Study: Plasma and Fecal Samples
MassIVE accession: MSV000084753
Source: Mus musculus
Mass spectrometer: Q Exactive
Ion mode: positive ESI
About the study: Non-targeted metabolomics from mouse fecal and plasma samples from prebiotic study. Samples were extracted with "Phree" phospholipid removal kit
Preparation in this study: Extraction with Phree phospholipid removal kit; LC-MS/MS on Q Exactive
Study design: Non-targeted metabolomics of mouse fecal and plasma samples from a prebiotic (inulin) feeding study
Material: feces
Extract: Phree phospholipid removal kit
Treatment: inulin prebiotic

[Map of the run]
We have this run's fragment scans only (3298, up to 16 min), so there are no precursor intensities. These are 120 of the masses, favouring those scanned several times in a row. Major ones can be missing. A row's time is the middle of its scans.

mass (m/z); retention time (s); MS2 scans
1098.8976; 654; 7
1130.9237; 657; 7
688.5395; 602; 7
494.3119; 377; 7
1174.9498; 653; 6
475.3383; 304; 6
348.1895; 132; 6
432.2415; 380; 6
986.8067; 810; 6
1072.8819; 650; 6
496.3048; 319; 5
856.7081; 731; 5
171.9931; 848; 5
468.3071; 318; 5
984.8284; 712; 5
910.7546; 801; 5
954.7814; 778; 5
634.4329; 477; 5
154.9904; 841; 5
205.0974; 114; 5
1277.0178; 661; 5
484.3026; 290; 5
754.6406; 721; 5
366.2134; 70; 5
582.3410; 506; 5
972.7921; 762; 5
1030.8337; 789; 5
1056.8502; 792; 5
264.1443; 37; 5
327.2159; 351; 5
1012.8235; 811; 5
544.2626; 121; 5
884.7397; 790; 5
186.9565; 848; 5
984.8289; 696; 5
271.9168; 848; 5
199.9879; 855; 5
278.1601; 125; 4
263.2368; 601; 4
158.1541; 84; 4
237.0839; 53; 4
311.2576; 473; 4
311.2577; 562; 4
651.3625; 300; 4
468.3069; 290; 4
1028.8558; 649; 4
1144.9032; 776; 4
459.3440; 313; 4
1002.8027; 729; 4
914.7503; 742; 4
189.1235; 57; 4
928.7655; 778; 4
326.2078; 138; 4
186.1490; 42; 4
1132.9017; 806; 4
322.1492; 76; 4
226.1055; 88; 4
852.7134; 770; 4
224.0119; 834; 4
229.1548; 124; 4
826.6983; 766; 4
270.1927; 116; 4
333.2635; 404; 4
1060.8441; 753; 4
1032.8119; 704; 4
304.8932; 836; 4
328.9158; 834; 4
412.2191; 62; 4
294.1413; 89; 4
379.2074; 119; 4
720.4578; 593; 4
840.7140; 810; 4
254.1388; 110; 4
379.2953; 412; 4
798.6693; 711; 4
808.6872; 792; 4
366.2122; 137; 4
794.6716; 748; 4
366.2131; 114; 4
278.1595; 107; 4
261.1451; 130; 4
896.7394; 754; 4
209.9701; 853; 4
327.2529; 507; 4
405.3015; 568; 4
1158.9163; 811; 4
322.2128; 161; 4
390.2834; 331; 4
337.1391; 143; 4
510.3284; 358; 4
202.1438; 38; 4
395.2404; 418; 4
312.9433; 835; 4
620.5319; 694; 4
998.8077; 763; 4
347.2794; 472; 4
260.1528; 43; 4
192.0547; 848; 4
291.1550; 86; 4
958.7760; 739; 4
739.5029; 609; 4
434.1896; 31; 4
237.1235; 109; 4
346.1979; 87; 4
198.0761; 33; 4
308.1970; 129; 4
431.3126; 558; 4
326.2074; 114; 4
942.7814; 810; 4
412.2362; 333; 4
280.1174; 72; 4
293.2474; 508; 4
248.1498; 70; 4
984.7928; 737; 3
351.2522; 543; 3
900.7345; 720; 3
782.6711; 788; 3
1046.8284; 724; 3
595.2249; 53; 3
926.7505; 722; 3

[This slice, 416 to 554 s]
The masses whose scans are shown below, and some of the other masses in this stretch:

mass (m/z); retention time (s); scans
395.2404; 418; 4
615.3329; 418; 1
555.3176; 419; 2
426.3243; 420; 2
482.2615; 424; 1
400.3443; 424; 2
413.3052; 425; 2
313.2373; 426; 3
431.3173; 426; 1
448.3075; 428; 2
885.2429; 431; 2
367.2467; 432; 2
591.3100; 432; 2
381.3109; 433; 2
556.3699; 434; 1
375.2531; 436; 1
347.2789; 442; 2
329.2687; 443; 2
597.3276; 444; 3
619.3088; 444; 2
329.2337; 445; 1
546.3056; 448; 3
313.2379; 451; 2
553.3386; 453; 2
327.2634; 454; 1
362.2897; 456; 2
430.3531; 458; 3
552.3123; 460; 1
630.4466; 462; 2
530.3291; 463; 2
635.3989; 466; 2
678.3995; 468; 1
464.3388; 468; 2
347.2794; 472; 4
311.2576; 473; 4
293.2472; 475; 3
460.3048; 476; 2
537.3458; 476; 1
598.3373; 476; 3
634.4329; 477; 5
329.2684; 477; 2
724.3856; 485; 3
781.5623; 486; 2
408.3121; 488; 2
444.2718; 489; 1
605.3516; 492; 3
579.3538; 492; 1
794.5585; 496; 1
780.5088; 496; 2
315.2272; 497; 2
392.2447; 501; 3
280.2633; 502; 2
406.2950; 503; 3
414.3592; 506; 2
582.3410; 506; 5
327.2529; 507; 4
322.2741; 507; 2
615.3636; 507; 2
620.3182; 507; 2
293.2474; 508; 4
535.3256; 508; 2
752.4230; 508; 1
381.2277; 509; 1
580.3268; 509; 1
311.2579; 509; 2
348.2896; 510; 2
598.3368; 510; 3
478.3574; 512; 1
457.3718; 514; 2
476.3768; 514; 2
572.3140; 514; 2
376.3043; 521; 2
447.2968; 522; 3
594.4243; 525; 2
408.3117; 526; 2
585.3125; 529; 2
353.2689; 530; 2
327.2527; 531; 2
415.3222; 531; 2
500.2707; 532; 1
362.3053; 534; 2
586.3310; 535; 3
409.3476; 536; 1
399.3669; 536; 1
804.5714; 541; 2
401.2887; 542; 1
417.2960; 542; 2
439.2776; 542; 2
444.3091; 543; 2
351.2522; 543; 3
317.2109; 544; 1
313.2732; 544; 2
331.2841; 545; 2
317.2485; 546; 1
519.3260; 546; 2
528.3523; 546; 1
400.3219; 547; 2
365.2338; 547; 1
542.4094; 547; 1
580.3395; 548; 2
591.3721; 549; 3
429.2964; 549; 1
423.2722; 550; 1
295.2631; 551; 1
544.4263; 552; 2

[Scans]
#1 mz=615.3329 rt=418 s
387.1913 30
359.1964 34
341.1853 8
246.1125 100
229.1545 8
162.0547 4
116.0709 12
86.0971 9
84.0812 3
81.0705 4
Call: By mass alone: 116.0709 C5H10NO2+, 86.0971 C5H12N+.

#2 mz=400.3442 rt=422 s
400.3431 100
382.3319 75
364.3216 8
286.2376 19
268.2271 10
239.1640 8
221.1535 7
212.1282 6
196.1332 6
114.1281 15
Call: By mass alone: 114.1281 C7H16N+.

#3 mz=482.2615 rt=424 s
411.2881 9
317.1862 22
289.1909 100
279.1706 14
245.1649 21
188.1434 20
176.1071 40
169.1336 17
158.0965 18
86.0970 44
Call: By mass alone: 169.1336 C9H17N2O+, 158.0965 C11H12N+, 86.0970 C5H12N+.

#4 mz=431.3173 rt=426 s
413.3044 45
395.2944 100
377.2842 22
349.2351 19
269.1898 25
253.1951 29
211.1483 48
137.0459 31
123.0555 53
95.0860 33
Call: Best ion formula, uncertain: C27H43O4+. This ion alone may not settle the call. Confidence 0.84.
Fragment ions:
413.3044 C27H41O3+
395.2944 C27H39O2+
377.2842 C27H37O+
269.1898 C19H25O+
253.1951 C19H25+
211.1483 C16H19+
95.0860 C7H11+

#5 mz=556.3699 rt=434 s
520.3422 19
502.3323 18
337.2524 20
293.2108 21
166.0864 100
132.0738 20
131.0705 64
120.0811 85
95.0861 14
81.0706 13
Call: By mass alone: 131.0705 C6H11O3+, 120.0811 C8H10N+, 95.0861 C7H11+, 81.0706 C6H9+.

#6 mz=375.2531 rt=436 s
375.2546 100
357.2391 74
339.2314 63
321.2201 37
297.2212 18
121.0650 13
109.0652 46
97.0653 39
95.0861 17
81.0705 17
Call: Ion C23H35O4+, likely [M+H]+ of C23H34O4; structure open. Confidence 0.86. Likely class: Steroids and steroid derivatives.
Fragment ions:
375.2546 precursor
339.2314 C23H31O2+
297.2212 C21H29O+
121.0650 C8H9O+
109.0652 C7H9O+
97.0653 C6H9O+
95.0861 C7H11+
81.0705 C6H9+

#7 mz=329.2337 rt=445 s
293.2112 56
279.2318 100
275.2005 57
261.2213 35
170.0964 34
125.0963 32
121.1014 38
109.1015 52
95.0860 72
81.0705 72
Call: Ion formula C18H33O5+; adduct and structure open. Confidence 1.00.
Fragment ions:
293.2112 C18H29O3+
275.2005 C18H27O2+
125.0963 C8H13O+
121.1014 C9H13+
109.1015 C8H13+
95.0860 C7H11+
81.0705 C6H9+

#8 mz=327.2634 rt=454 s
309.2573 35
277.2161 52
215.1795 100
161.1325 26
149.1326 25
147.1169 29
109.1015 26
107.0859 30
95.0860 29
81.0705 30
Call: By mass alone: 149.1326 C11H17+, 109.1015 C8H13+, 107.0859 C8H11+, 95.0860 C7H11+, 81.0705 C6H9+.

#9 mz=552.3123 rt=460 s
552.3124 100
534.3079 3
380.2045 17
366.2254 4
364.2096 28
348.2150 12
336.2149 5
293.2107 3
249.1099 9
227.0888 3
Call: Unknown.

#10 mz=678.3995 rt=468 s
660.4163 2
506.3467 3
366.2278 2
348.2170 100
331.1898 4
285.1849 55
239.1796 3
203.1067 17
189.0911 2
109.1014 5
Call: By mass alone: 109.1014 C8H13+. Candidate ion formulas, none certain: C40H56NO8+, score 0.36.

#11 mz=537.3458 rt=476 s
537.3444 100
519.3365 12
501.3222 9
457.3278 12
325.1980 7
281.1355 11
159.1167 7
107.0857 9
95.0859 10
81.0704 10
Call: Losses from the precursor: H2O to 519.3365. By mass alone: 159.1167 C12H15+, 107.0857 C8H11+, 95.0859 C7H11+, 81.0704 C6H9+.

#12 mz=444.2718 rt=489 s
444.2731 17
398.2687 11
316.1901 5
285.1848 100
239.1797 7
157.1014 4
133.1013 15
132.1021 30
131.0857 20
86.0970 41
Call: Ion C26H38NO5+, likely [M+H]+ of C26H37NO5; structure open. Confidence 0.86. Likely class: Prenol lipids.
Fragment ions:
444.2731 precursor
398.2687 C25H36NO3+
316.1901 C19H26NO3+
285.1848 C19H25O2+
239.1797 C18H23+
157.1014 C12H13+
133.1013 C10H13+
132.1021 C6H14NO2+
131.0857 C10H11+
86.0970 C5H12N+
Possible structures for C26H37NO5 [M+H]+ (probability):
CCC(C)C(NC(=O)C(C)c1ccc2c(c1)CCC1C(C)(C(=O)O)CCCC21C)C(=O)O (in silico) (0.10)
other (0.90)

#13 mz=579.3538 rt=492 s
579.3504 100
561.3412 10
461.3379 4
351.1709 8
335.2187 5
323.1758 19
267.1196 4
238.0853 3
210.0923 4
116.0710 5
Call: By mass alone: 116.0710 C5H10NO2+.

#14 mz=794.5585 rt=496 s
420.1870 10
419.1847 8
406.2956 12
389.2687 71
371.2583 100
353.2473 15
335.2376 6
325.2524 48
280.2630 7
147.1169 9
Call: [2M+NH4]+ of C24H36O4; best candidate, uncertain: 3,12-Diketocholanic acid, CC(CCC(=O)O)C1CCC2C3CCC4CC(=O)CCC4(C)C3CC(=O)C12C. This ion alone may not settle the call. Confidence 0.60.
Fragment ions:
419.1847 C26H27O5+
406.2956 C24H40NO4+
389.2687 C24H37O4+
371.2583 C24H35O3+
353.2473 C24H33O2+
335.2376 C24H31O+
325.2524 C23H33O+
280.2630 C18H34NO+
147.1169 C11H15+

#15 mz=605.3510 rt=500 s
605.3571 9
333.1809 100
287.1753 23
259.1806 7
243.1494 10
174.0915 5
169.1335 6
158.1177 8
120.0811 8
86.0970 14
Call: Best ion formula, uncertain: C31H49N4O8+. Confidence 0.59.
Fragment ions:
605.3571 precursor
333.1809 C18H25N2O4+
287.1753 C17H23N2O2+
259.1806 C16H23N2O+
243.1494 C15H19N2O+
174.0915 C11H12NO+
169.1335 C9H17N2O+
158.1177 C8H16NO2+
120.0811 C8H10N+
86.0970 C5H12N+

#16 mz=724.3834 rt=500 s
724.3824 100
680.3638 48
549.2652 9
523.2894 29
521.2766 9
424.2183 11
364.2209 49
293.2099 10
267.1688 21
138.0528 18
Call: No annotation.

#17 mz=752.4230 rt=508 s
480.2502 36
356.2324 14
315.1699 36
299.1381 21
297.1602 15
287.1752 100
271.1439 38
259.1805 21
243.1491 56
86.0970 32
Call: By mass alone: 86.0970 C5H12N+.

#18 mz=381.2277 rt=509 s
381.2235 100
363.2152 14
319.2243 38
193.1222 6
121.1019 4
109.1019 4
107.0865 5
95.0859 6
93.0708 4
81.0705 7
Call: By mass alone: 121.1019 C9H13+, 109.1019 C8H13+, 95.0859 C7H11+, 81.0705 C6H9+.

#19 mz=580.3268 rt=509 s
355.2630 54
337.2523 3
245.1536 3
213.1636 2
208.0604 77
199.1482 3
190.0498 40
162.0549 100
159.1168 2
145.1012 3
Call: Candidate ion formulas, none certain: C34H46NO7+, score 0.74. If C34H46NO7+: peaks explained: 355.2630 C24H35O2+, 208.0604 C10H10NO4+, 190.0498 C10H8NO3+, 162.0549 C9H8NO2+.

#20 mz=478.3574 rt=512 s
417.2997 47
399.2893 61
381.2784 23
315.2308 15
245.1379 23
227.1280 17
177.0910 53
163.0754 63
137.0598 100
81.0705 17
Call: By mass alone: 81.0705 C6H9+.

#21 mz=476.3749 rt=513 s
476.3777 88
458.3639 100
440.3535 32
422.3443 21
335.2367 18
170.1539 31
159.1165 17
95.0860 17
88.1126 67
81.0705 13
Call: Losses from the precursor: H2O to 458.3639, 2 H2O to 440.3535, 3 H2O to 422.3443. Candidate ion formulas, none certain: C29H50NO4+, score 0.88. If right, neutral C29H49NO4, [M+H]+. If C29H50NO4+: fragments: 458.3639 C29H48NO3+, 440.3535 C29H46NO2+, 170.1539 C10H20NO+, 159.1165 C12H15+, 95.0860 C7H11+, 88.1126 C5H14N+, 81.0705 C6H9+. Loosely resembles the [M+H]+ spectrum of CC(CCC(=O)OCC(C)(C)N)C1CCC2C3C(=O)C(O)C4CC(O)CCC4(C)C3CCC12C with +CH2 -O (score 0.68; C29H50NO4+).

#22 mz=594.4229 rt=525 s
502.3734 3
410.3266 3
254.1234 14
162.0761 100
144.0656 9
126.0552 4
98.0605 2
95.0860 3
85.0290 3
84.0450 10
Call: By mass alone: 144.0656 C6H10NO3+, 84.0450 C4H6NO+. Candidate ion formulas, none certain: C30H60NO10+, score 0.17.

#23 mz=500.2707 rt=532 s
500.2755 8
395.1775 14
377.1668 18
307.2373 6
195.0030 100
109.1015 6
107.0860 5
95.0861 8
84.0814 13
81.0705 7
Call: By mass alone: 109.1015 C8H13+, 107.0860 C8H11+, 95.0861 C7H11+, 84.0814 C5H10N+, 81.0705 C6H9+.

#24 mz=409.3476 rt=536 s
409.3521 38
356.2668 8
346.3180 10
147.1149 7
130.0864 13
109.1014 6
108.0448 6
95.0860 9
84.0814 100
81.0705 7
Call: By mass alone: 130.0864 C6H12NO2+, 109.1014 C8H13+, 108.0448 C6H6NO+, 95.0860 C7H11+, 84.0814 C5H10N+, 81.0705 C6H9+.

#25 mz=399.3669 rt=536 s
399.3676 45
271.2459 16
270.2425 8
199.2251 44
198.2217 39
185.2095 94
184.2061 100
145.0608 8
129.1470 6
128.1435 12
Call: Ion formula C24H48NO3+; adduct and structure open. The selected precursor is its M+1 isotope peak.

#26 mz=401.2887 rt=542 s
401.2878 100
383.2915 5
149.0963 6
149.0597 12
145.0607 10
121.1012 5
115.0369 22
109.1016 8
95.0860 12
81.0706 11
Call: By mass alone: 149.0963 C10H13O+, 145.0607 C5H9N2O3+, 121.1012 C9H13+, 109.1016 C8H13+, 95.0860 C7H11+, 81.0706 C6H9+.

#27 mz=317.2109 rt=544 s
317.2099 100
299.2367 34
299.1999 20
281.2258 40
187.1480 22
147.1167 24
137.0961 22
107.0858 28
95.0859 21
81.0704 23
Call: Ion formula C20H29O3+; adduct and structure open. Confidence 0.98. Likely class: Prenol lipids. This scan alone may not settle the call.
Fragment ions:
317.2099 precursor
299.1999 C20H27O2+
187.1480 C14H19+
147.1167 C11H15+
137.0961 C9H13O+
107.0858 C8H11+
95.0859 C7H11+
81.0704 C6H9+
Possible structures for C20H28O3 [M+H]+ (probability):
C=CC1(C)CC2CCC3C(C)(C(=O)O)CCCC3(C)C2=CC1=O (0.07)
C=C1C(=O)C23CCC4C(C)(C(=O)O)CCCC4(C)C2CCC1C3 (0.05)
7-oxo-13-epi-pimara-8,15-dien-18-oic acid, C=CC1(C)CCC2=C(C1)C(=O)CC1C(C)(C(=O)O)CCCC21C (0.04)
CC(C)C1=CCC2C(=CCC3C(C)(C(=O)O)CCCC23C)C1=O (0.04)
other (0.80)

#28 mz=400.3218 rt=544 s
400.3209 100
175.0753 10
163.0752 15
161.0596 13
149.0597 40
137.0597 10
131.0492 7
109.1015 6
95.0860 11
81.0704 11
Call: Candidate ion formulas, none certain: C26H42NO2+, score 0.88. If right, neutral C26H41NO2, [M+H]+. If C26H42NO2+: assigned product ions: 175.0753 C11H11O2+, 163.0752 C10H11O2+, 161.0596 C10H9O2+, 149.0597 C9H9O2+, 137.0597 C8H9O2+, 131.0492 C9H7O+, 109.1015 C8H13+, 95.0860 C7H11+, 81.0704 C6H9+.

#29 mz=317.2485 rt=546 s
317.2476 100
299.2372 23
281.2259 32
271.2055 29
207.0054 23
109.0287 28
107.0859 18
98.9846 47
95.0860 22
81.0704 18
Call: Ion formula C21H33O2+; adduct and structure open. Confidence 0.99.
Fragment ions:
317.2476 precursor
299.2372 C21H31O+
281.2259 C21H29+
271.2055 C19H27O+
109.0287 C6H5O2+
107.0859 C8H11+
95.0860 C7H11+
81.0704 C6H9+
Possible structures for C21H32O2 [M+H]+ (probability):
CC(=O)C1=CCC2C3CCC4CC(O)CCC4(C)C3CCC12C (0.12)
C#CC1CC(O)CC2CCC3C4CCC(O)C4(C)CCC3C12C (0.03)
Aglawone, CC=C1C(=O)CC2C3CCC4CC(O)CCC4(C)C3CCC12C (0.03)
other (0.82)

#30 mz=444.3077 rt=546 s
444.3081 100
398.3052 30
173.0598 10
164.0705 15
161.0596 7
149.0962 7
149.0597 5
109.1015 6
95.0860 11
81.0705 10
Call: By mass alone: 149.0962 C10H13O+, 109.1015 C8H13+, 95.0860 C7H11+, 81.0705 C6H9+.

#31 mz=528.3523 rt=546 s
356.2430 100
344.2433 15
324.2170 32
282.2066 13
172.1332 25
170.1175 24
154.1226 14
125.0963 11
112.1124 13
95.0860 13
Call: Candidate ion formulas, none certain: C28H50NO8+, score 0.73. If C28H50NO8+: peaks explained: 356.2430 C19H34NO5+, 344.2433 C18H34NO5+, 324.2170 C18H30NO4+, 282.2066 C16H28NO3+, 172.1332 C9H18NO2+, 170.1175 C9H16NO2+, 154.1226 C9H16NO+, 125.0963 C8H13O+, 112.1124 C7H14N+, 95.0860 C7H11+.

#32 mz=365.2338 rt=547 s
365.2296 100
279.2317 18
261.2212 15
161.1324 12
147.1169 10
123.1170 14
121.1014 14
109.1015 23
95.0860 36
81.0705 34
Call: By mass alone: 161.1324 C12H17+, 147.1169 C11H15+, 123.1170 C9H15+, 121.1014 C9H13+, 109.1015 C8H13+, 95.0860 C7H11+, 81.0705 C6H9+. Candidate ion formulas, none certain: C21H33O5+, score 0.47; C22H29N4O+, score 0.19.

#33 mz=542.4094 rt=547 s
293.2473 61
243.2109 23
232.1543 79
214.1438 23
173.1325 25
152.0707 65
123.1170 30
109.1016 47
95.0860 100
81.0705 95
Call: By mass alone: 173.1325 C13H17+, 152.0707 C8H10NO2+, 123.1170 C9H15+, 109.1016 C8H13+, 95.0860 C7H11+, 81.0705 C6H9+.

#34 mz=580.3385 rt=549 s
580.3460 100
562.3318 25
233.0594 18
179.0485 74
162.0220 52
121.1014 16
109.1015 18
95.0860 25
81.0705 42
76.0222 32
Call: By mass alone: 121.1014 C9H13+, 109.1015 C8H13+, 95.0860 C7H11+, 81.0705 C6H9+.

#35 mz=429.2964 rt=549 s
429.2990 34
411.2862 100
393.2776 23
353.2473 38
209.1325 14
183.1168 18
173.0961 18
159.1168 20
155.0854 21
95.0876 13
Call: Losses from the precursor: H2O to 411.2862. By mass alone: 159.1168 C12H15+, 155.0854 C12H11+. Candidate ion formulas, none certain: C25H42NaO4+, score 0.43.

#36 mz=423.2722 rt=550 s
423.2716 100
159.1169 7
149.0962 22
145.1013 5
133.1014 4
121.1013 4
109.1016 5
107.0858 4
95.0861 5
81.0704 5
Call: Candidate ion formulas, none certain: C24H39O6+, score 0.79. If C24H39O6+: assigned ions: 159.1169 C12H15+, 149.0962 C10H13O+, 145.1013 C11H13+, 133.1014 C10H13+, 121.1013 C9H13+, 109.1016 C8H13+, 107.0858 C8H11+, 95.0861 C7H11+, 81.0704 C6H9+.

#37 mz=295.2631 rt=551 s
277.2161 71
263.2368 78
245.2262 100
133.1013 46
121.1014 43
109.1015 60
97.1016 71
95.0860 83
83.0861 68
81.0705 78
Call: Tentatively the lipid FA 18:1;O methyl ester (C19H36O3, [M+H-H2O]+). Confidence 0.64.
Fragment ions:
263.2368 C18H31O+
245.2262 C18H29+
133.1013 C10H13+
121.1014 C9H13+
109.1015 C8H13+
97.1016 C7H13+
95.0860 C7H11+
83.0861 C6H11+
81.0705 C6H9+

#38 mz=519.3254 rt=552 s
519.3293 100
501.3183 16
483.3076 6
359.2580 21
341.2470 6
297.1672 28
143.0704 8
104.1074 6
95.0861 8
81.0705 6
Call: By mass alone: 143.0704 C7H11O3+, 104.1074 C5H14NO+, 95.0861 C7H11+, 81.0705 C6H9+. Candidate ion formulas, none certain: C25H47N2O9+, score 0.27.

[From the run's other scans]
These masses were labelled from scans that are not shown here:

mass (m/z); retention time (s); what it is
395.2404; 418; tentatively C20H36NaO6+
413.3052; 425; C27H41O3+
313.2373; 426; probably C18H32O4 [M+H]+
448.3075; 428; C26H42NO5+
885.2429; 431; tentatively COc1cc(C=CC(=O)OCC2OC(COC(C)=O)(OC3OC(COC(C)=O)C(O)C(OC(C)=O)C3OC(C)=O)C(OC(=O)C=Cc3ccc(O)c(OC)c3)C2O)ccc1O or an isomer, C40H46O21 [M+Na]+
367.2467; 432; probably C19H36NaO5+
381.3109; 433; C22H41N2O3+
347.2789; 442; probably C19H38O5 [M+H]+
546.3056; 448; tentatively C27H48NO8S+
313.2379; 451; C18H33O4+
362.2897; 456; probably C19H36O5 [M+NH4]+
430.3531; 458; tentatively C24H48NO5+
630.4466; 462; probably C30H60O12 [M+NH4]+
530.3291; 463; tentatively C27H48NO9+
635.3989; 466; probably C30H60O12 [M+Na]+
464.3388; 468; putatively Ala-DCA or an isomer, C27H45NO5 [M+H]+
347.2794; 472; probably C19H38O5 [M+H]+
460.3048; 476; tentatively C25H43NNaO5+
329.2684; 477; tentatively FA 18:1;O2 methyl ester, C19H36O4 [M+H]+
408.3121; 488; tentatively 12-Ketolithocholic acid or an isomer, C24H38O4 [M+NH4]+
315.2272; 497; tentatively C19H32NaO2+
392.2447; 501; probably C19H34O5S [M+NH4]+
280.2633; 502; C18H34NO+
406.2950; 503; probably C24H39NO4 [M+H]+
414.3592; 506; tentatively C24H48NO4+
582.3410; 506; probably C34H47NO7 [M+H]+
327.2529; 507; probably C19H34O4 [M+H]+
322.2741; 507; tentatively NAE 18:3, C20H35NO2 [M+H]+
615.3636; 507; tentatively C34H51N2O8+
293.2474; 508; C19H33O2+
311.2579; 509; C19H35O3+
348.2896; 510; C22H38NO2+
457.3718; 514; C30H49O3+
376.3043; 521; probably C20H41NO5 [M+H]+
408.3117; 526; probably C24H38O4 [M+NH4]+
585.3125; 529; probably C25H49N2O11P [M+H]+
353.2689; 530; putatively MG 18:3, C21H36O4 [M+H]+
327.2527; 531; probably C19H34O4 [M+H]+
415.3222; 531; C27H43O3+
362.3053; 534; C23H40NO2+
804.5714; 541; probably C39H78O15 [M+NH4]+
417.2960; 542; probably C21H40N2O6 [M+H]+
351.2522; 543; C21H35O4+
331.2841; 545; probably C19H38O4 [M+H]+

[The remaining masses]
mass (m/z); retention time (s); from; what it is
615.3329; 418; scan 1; unknown
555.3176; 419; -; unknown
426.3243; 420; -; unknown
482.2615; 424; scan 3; unknown
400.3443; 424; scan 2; unknown
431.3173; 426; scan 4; tentatively C27H43O4+
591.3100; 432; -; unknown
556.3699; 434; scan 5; unknown
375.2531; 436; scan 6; probably C23H34O4 [M+H]+
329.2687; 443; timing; probably [M+H-H2O]+ of the molecule that gives 347.2789 (C19H38O5)
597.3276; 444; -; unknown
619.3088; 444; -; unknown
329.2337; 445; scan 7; C18H33O5+
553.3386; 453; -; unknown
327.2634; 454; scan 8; unknown
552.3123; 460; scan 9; unknown
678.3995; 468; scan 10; unknown
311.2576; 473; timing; probably [M+H-H2O]+ of the molecule that gives 329.2684 (tentatively FA 18:1;O2 methyl ester)
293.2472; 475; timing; probably [M+H-2H2O]+ of the molecule that gives 329.2684 (tentatively FA 18:1;O2 methyl ester)
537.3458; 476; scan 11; unknown
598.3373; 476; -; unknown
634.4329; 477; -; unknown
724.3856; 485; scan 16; unknown
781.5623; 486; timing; probably [2M+H]+ of the molecule that gives 408.3121 (tentatively 12-Ketolithocholic acid or an isomer)
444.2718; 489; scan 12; probably C26H37NO5 [M+H]+
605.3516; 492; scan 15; tentatively C31H49N4O8+
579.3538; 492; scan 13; unknown
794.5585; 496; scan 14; tentatively 3,12-Diketocholanic acid, C24H36O4 [2M+NH4]+
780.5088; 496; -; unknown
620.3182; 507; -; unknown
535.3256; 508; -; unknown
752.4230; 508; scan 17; unknown
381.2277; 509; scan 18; unknown
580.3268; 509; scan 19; unknown
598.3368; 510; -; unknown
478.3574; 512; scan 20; unknown
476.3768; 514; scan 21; unknown
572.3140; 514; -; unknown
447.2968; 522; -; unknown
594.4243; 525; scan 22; unknown
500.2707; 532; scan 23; unknown
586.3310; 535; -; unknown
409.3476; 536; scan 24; unknown
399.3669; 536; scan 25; perhaps an isotope peak of C24H48NO3+
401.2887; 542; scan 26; unknown
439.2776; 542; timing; probably [M+Na]+ of the molecule that gives 417.2960 (C21H40N2O6)
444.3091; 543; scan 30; unknown
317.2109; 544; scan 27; probably C20H29O3+
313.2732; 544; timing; probably [M+H-H2O]+ of the molecule that gives 331.2841 (C19H38O4)
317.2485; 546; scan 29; C21H33O2+
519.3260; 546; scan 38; unknown
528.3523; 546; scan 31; unknown
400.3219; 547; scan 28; unknown
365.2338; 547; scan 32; unknown
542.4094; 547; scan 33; unknown
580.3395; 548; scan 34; unknown
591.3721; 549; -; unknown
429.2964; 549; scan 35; unknown
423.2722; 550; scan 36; unknown
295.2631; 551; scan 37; tentatively FA 18:1;O methyl ester, C19H36O3 [M+H-H2O]+
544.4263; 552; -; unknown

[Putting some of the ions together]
- At 442 s, 2 masses probably come from one molecule, C19H38O5: 347.2789 [M+H]+ and 329.2687 [M+H-H2O]+.
- At 477 s, 3 masses probably come from one molecule, tentatively FA 18:1;O2 methyl ester (C19H36O4): 329.2684 [M+H]+, 311.2576 [M+H-H2O]+ and 293.2472 [M+H-2H2O]+.
- At 488 s, 2 masses probably come from one molecule, tentatively 12-Ketolithocholic acid or an isomer (C24H38O4): 408.3121 [M+NH4]+ and 781.5623 [2M+H]+.
- At 542 s, 2 masses probably come from one molecule, C21H40N2O6: 417.2960 [M+H]+ and 439.2776 [M+Na]+.
- At 545 s, 2 masses probably come from one molecule, C19H38O4: 331.2841 [M+H]+ and 313.2732 [M+H-H2O]+.